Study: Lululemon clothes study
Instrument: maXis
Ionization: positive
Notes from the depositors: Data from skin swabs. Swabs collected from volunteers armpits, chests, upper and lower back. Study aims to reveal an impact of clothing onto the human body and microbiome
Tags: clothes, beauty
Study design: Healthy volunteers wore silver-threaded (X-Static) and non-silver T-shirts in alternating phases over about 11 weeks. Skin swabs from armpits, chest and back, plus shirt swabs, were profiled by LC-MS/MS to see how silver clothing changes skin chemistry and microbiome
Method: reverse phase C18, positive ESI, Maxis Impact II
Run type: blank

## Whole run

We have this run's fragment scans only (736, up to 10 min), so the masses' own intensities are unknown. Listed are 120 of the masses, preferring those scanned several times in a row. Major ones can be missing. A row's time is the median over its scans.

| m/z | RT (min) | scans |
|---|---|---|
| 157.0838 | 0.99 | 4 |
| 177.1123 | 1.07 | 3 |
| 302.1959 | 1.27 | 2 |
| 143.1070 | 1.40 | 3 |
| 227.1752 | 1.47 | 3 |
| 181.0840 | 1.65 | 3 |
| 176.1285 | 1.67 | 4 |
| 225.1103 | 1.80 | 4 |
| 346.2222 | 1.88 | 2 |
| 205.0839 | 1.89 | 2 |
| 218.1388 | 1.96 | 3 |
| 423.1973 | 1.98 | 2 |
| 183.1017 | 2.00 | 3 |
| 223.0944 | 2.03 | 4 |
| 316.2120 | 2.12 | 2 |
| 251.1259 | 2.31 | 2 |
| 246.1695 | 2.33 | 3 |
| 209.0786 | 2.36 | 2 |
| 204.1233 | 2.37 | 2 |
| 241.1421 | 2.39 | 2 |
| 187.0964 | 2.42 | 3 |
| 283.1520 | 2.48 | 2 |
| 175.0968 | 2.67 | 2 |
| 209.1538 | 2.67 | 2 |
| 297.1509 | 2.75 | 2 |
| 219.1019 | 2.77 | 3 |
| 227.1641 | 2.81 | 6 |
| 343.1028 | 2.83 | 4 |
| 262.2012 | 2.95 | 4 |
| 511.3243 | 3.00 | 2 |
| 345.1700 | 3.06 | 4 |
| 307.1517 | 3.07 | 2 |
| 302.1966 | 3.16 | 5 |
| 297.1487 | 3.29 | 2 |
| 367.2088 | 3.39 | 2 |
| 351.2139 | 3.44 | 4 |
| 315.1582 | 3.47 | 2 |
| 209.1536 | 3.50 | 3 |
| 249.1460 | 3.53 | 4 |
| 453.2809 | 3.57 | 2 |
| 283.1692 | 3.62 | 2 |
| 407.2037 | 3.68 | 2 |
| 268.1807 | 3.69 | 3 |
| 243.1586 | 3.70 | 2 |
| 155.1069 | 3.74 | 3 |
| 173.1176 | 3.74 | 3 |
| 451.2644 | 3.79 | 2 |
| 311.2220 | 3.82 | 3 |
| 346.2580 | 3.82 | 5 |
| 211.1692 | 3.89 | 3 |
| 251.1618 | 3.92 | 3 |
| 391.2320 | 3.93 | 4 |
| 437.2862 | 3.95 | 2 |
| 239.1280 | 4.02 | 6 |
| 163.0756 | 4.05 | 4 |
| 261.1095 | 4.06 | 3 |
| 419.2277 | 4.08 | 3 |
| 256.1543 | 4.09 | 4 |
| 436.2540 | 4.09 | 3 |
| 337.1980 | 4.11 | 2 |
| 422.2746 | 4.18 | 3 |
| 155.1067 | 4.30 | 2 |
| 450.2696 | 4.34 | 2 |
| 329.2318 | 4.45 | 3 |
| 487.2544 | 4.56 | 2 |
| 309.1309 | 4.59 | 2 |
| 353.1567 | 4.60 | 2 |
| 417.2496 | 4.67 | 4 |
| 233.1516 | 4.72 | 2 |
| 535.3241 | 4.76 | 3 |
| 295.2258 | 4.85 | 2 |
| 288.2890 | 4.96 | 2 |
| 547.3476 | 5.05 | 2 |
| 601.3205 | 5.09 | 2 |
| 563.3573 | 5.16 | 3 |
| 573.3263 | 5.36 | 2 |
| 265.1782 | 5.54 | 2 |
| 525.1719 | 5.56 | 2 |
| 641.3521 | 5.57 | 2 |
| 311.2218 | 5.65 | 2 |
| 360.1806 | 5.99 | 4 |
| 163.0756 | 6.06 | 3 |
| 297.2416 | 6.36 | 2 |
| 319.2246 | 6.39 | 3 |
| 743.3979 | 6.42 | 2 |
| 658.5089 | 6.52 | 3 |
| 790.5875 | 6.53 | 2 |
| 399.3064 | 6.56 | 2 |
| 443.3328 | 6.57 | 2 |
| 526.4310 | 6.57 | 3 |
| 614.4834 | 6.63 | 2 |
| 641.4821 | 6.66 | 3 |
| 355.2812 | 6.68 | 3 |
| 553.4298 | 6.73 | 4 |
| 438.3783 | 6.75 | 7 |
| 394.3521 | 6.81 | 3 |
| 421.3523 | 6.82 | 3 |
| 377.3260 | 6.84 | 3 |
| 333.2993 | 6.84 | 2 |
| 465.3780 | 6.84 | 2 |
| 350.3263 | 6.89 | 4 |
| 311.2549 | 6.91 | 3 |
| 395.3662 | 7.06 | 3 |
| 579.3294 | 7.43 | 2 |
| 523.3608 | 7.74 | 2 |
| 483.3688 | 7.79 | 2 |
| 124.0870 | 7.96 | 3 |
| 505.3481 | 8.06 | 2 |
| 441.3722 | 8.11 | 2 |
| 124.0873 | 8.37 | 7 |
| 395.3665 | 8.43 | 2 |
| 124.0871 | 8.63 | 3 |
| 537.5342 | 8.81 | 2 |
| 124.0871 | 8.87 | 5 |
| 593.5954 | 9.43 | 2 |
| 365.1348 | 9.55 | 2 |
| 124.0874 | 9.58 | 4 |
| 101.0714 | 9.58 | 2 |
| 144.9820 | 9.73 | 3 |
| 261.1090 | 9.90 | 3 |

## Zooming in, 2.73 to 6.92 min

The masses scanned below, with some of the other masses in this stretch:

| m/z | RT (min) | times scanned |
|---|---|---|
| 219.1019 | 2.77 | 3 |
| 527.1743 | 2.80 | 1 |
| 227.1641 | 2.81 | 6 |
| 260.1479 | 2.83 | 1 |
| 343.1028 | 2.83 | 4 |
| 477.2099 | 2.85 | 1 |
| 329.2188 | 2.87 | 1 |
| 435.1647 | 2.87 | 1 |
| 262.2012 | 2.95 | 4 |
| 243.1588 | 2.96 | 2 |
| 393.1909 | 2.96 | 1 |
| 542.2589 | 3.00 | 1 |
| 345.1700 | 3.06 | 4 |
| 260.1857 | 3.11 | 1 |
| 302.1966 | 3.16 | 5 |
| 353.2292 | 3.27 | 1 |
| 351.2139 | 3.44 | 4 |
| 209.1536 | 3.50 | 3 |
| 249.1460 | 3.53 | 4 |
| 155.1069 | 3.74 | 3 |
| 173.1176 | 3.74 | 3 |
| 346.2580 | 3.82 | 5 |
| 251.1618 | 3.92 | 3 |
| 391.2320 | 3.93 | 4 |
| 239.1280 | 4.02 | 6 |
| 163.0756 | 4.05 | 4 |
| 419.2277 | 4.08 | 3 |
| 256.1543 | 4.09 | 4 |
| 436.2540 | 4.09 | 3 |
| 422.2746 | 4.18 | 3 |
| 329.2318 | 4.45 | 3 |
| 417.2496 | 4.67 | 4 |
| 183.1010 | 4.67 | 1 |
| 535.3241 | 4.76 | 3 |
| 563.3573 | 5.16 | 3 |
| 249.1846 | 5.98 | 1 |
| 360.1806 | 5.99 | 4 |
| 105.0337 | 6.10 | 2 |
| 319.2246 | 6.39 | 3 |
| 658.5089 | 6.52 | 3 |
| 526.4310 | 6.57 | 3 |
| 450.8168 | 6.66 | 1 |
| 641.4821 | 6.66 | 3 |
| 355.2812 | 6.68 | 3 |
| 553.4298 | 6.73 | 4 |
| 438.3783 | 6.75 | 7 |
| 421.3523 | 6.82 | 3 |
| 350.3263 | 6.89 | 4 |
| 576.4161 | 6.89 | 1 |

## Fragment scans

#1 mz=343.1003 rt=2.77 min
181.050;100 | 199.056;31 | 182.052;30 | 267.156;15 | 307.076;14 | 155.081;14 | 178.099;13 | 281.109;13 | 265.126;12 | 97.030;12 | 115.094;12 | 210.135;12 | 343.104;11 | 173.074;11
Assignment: Best ion formula, uncertain: C15H19O9+. A better scan would help confirm this.

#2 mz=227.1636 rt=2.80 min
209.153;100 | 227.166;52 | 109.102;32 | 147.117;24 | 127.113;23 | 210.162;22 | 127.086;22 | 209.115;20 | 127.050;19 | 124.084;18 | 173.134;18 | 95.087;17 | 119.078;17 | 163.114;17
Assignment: The ion is C13H23O3+.

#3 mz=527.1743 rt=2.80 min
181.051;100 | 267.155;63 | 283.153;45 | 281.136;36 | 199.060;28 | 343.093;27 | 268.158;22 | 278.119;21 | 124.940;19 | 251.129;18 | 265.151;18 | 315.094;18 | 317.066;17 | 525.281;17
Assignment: Best ion formula, uncertain: C24H31O13+. A better scan would help confirm this.

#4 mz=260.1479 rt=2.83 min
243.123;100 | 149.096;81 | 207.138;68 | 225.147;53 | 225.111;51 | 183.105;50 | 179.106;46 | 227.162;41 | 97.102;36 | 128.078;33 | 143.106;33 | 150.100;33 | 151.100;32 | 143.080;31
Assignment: Best ion formula, uncertain: C12H22NO5+. A better scan would help confirm this. Some main peaks are unassigned, so the spectrum may be mixed.

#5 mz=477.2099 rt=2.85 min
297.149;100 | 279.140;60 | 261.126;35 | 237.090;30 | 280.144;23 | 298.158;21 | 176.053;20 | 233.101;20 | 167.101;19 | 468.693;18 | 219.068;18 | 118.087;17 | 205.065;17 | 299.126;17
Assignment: Best ion formula, uncertain: C25H33O9+. Confidence 0.62.
Peak assignments:
299.126: C18H19O4+
297.149: C19H21O3+
279.140: C19H19O2+
261.126: C19H17O+
237.090: C16H13O2+
233.101: C10H17O6+
219.068: C12H11O4+
205.065: C15H9O+

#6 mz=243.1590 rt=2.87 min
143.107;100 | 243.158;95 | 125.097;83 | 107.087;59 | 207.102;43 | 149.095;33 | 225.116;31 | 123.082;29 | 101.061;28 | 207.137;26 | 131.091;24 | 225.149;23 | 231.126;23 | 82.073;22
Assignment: Best ion formula, uncertain: C13H23O4+. Confidence 0.60.
Peak assignments:
243.158: C13H23O4+ precursor
225.149: C13H21O3+ (H2O lost)
207.137: C13H19O2+ (2 H2O lost)
149.095: C10H13O+
143.107: C8H15O2+
125.097: C8H13O+
123.082: C8H11O+
107.087: C8H11+
101.061: C5H9O2+

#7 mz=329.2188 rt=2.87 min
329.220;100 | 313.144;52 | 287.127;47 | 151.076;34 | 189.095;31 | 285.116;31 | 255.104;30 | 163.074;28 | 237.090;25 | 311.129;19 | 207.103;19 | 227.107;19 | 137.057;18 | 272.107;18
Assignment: Best ion formula, uncertain: C15H29N4O4+. A better scan would help confirm this. Some main peaks are unassigned, so the spectrum may be mixed.

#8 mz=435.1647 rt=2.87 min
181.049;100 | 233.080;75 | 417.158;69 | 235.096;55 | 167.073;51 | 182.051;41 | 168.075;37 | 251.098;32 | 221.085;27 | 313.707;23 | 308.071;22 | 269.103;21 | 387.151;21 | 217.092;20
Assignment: Best ion formula, uncertain: C22H27O9+. A better scan would help confirm this. Some main peaks are unassigned, so the spectrum may be mixed.

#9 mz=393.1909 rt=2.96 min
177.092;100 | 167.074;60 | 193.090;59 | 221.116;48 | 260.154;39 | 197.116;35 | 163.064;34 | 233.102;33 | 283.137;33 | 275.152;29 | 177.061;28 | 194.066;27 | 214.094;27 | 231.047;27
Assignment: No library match. Formula: undetermined.

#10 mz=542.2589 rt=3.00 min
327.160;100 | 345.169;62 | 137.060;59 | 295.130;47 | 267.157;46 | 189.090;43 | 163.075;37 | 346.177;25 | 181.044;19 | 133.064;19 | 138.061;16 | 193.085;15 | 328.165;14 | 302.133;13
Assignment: The ion is C26H40NO11+. Confidence 0.99.
Peak assignments:
345.169: C20H25O5+
295.130: C19H19O3+
267.157: C15H23O4+
193.085: C11H13O3+
189.090: C12H13O2+
163.075: C10H11O2+
137.060: C8H9O2+
133.064: C9H9O+

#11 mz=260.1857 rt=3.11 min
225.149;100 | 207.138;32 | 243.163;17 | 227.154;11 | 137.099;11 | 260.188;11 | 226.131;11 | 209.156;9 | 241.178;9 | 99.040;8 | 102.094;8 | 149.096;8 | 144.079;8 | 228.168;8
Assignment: Best ion formula, uncertain: C13H26NO4+. Confidence 0.81.
Peak assignments:
260.188: C13H26NO4+ precursor
225.149: C13H21O3+ (H2O + NH3 lost)
207.138: C13H19O2+ (2 H2O + NH3 lost)
149.096: C10H13O+
144.079: C10H10N+

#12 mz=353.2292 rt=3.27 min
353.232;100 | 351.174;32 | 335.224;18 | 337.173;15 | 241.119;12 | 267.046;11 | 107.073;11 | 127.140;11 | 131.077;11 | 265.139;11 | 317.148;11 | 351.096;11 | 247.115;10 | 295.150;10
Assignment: Best ion formula, uncertain: C20H33O5+. The call may need more than this one scan. Some main peaks are unassigned, so the spectrum may be mixed.

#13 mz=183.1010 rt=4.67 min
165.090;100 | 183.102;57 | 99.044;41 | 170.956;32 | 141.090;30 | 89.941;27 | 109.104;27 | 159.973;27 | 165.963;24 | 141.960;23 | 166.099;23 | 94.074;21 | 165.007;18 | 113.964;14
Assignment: C10H15O3+; most likely C10H14O3 as [M+H]+. No structure assigned.

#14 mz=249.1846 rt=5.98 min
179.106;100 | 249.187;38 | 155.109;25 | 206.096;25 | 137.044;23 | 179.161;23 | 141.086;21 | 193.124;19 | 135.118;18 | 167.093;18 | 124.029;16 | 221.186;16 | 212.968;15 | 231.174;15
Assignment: Best ion formula, uncertain: C16H25O2+.

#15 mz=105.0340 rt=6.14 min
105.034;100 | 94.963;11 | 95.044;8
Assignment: Best ion formula, uncertain: C7H5O+. May be an in-source fragment.

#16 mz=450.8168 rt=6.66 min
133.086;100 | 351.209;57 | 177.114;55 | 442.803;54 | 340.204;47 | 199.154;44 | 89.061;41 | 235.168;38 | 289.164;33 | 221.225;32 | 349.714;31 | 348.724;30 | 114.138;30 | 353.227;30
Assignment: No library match. Formula: undetermined. Fragments with one fitting formula: 89.061 C4H9O2+.

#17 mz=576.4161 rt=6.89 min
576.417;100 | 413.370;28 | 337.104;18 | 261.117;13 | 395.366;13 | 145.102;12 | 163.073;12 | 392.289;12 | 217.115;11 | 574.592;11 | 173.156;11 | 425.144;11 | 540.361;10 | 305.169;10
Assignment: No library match. Formula: undetermined. Fragments with one fitting formula: 173.156 C10H21O2+.

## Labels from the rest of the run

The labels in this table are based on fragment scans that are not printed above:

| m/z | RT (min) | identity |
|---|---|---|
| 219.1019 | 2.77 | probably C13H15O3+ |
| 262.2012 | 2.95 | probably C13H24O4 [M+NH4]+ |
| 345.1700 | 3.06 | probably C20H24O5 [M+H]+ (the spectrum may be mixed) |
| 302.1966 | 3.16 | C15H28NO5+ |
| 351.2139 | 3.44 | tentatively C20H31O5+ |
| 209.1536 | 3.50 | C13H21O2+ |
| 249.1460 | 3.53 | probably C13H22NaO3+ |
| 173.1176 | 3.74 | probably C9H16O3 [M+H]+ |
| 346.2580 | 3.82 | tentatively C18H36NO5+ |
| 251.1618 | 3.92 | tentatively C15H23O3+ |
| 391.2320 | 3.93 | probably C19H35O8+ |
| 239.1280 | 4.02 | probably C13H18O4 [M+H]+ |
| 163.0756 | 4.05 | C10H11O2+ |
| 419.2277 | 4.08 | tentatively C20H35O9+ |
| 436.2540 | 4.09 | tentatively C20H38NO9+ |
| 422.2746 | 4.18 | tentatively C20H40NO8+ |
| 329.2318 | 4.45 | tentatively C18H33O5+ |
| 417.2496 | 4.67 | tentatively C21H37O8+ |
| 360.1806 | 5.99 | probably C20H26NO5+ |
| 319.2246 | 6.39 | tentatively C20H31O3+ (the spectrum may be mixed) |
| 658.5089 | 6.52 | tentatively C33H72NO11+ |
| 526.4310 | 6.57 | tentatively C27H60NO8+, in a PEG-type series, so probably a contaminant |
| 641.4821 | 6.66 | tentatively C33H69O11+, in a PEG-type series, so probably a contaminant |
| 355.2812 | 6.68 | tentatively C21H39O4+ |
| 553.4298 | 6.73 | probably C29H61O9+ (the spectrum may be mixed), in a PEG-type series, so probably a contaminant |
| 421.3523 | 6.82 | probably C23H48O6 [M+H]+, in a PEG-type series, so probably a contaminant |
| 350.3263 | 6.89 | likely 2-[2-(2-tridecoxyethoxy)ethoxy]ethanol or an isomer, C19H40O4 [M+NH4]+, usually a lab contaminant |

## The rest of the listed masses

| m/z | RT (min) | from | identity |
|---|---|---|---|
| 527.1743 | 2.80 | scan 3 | tentatively C24H31O13+ |
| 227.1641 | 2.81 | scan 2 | probably C13H23O3+ |
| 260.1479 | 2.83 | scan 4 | tentatively C12H22NO5+ (the spectrum may be mixed) |
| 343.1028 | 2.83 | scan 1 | tentatively C15H19O9+ |
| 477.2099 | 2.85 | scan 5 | tentatively C25H33O9+ |
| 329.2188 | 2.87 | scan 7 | tentatively C15H29N4O4+ (the spectrum may be mixed) |
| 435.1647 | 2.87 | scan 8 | tentatively C22H27O9+ (the spectrum may be mixed) |
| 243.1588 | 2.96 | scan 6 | tentatively C13H23O4+ |
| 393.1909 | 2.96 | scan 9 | no label |
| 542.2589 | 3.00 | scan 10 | C26H40NO11+ |
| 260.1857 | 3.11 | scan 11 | tentatively C13H26NO4+ |
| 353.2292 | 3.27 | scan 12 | tentatively C20H33O5+ (the spectrum may be mixed) |
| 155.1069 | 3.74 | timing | probably [M+H-H2O]+ of the molecule that gives 173.1176 (C9H16O3) |
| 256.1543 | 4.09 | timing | probably [M+NH4]+ of the molecule that gives 239.1280 (C13H18O4) |
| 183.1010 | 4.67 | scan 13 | probably C10H14O3 [M+H]+ |
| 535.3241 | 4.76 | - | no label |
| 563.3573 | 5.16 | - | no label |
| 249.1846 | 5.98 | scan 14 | tentatively C16H25O2+ |
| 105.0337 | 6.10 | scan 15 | tentatively C7H5O+ |
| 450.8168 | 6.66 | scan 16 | no label |
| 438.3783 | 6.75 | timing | probably [M+NH4]+ of the molecule that gives 421.3523 (C23H48O6), in a PEG-type series, so probably a contaminant |
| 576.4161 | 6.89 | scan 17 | no label |

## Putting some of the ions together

- At 3.74 min, 2 masses probably come from one molecule, C9H16O3: 173.1176 [M+H]+ and 155.1069 [M+H-H2O]+.
- At 4.02 min, 2 masses probably come from one molecule, C13H18O4: 239.1280 [M+H]+ and 256.1543 [M+NH4]+.
- At 6.82 min, 2 masses probably come from one molecule, C23H48O6, in a PEG-type series, so probably a contaminant: 421.3523 [M+H]+ and 438.3783 [M+NH4]+.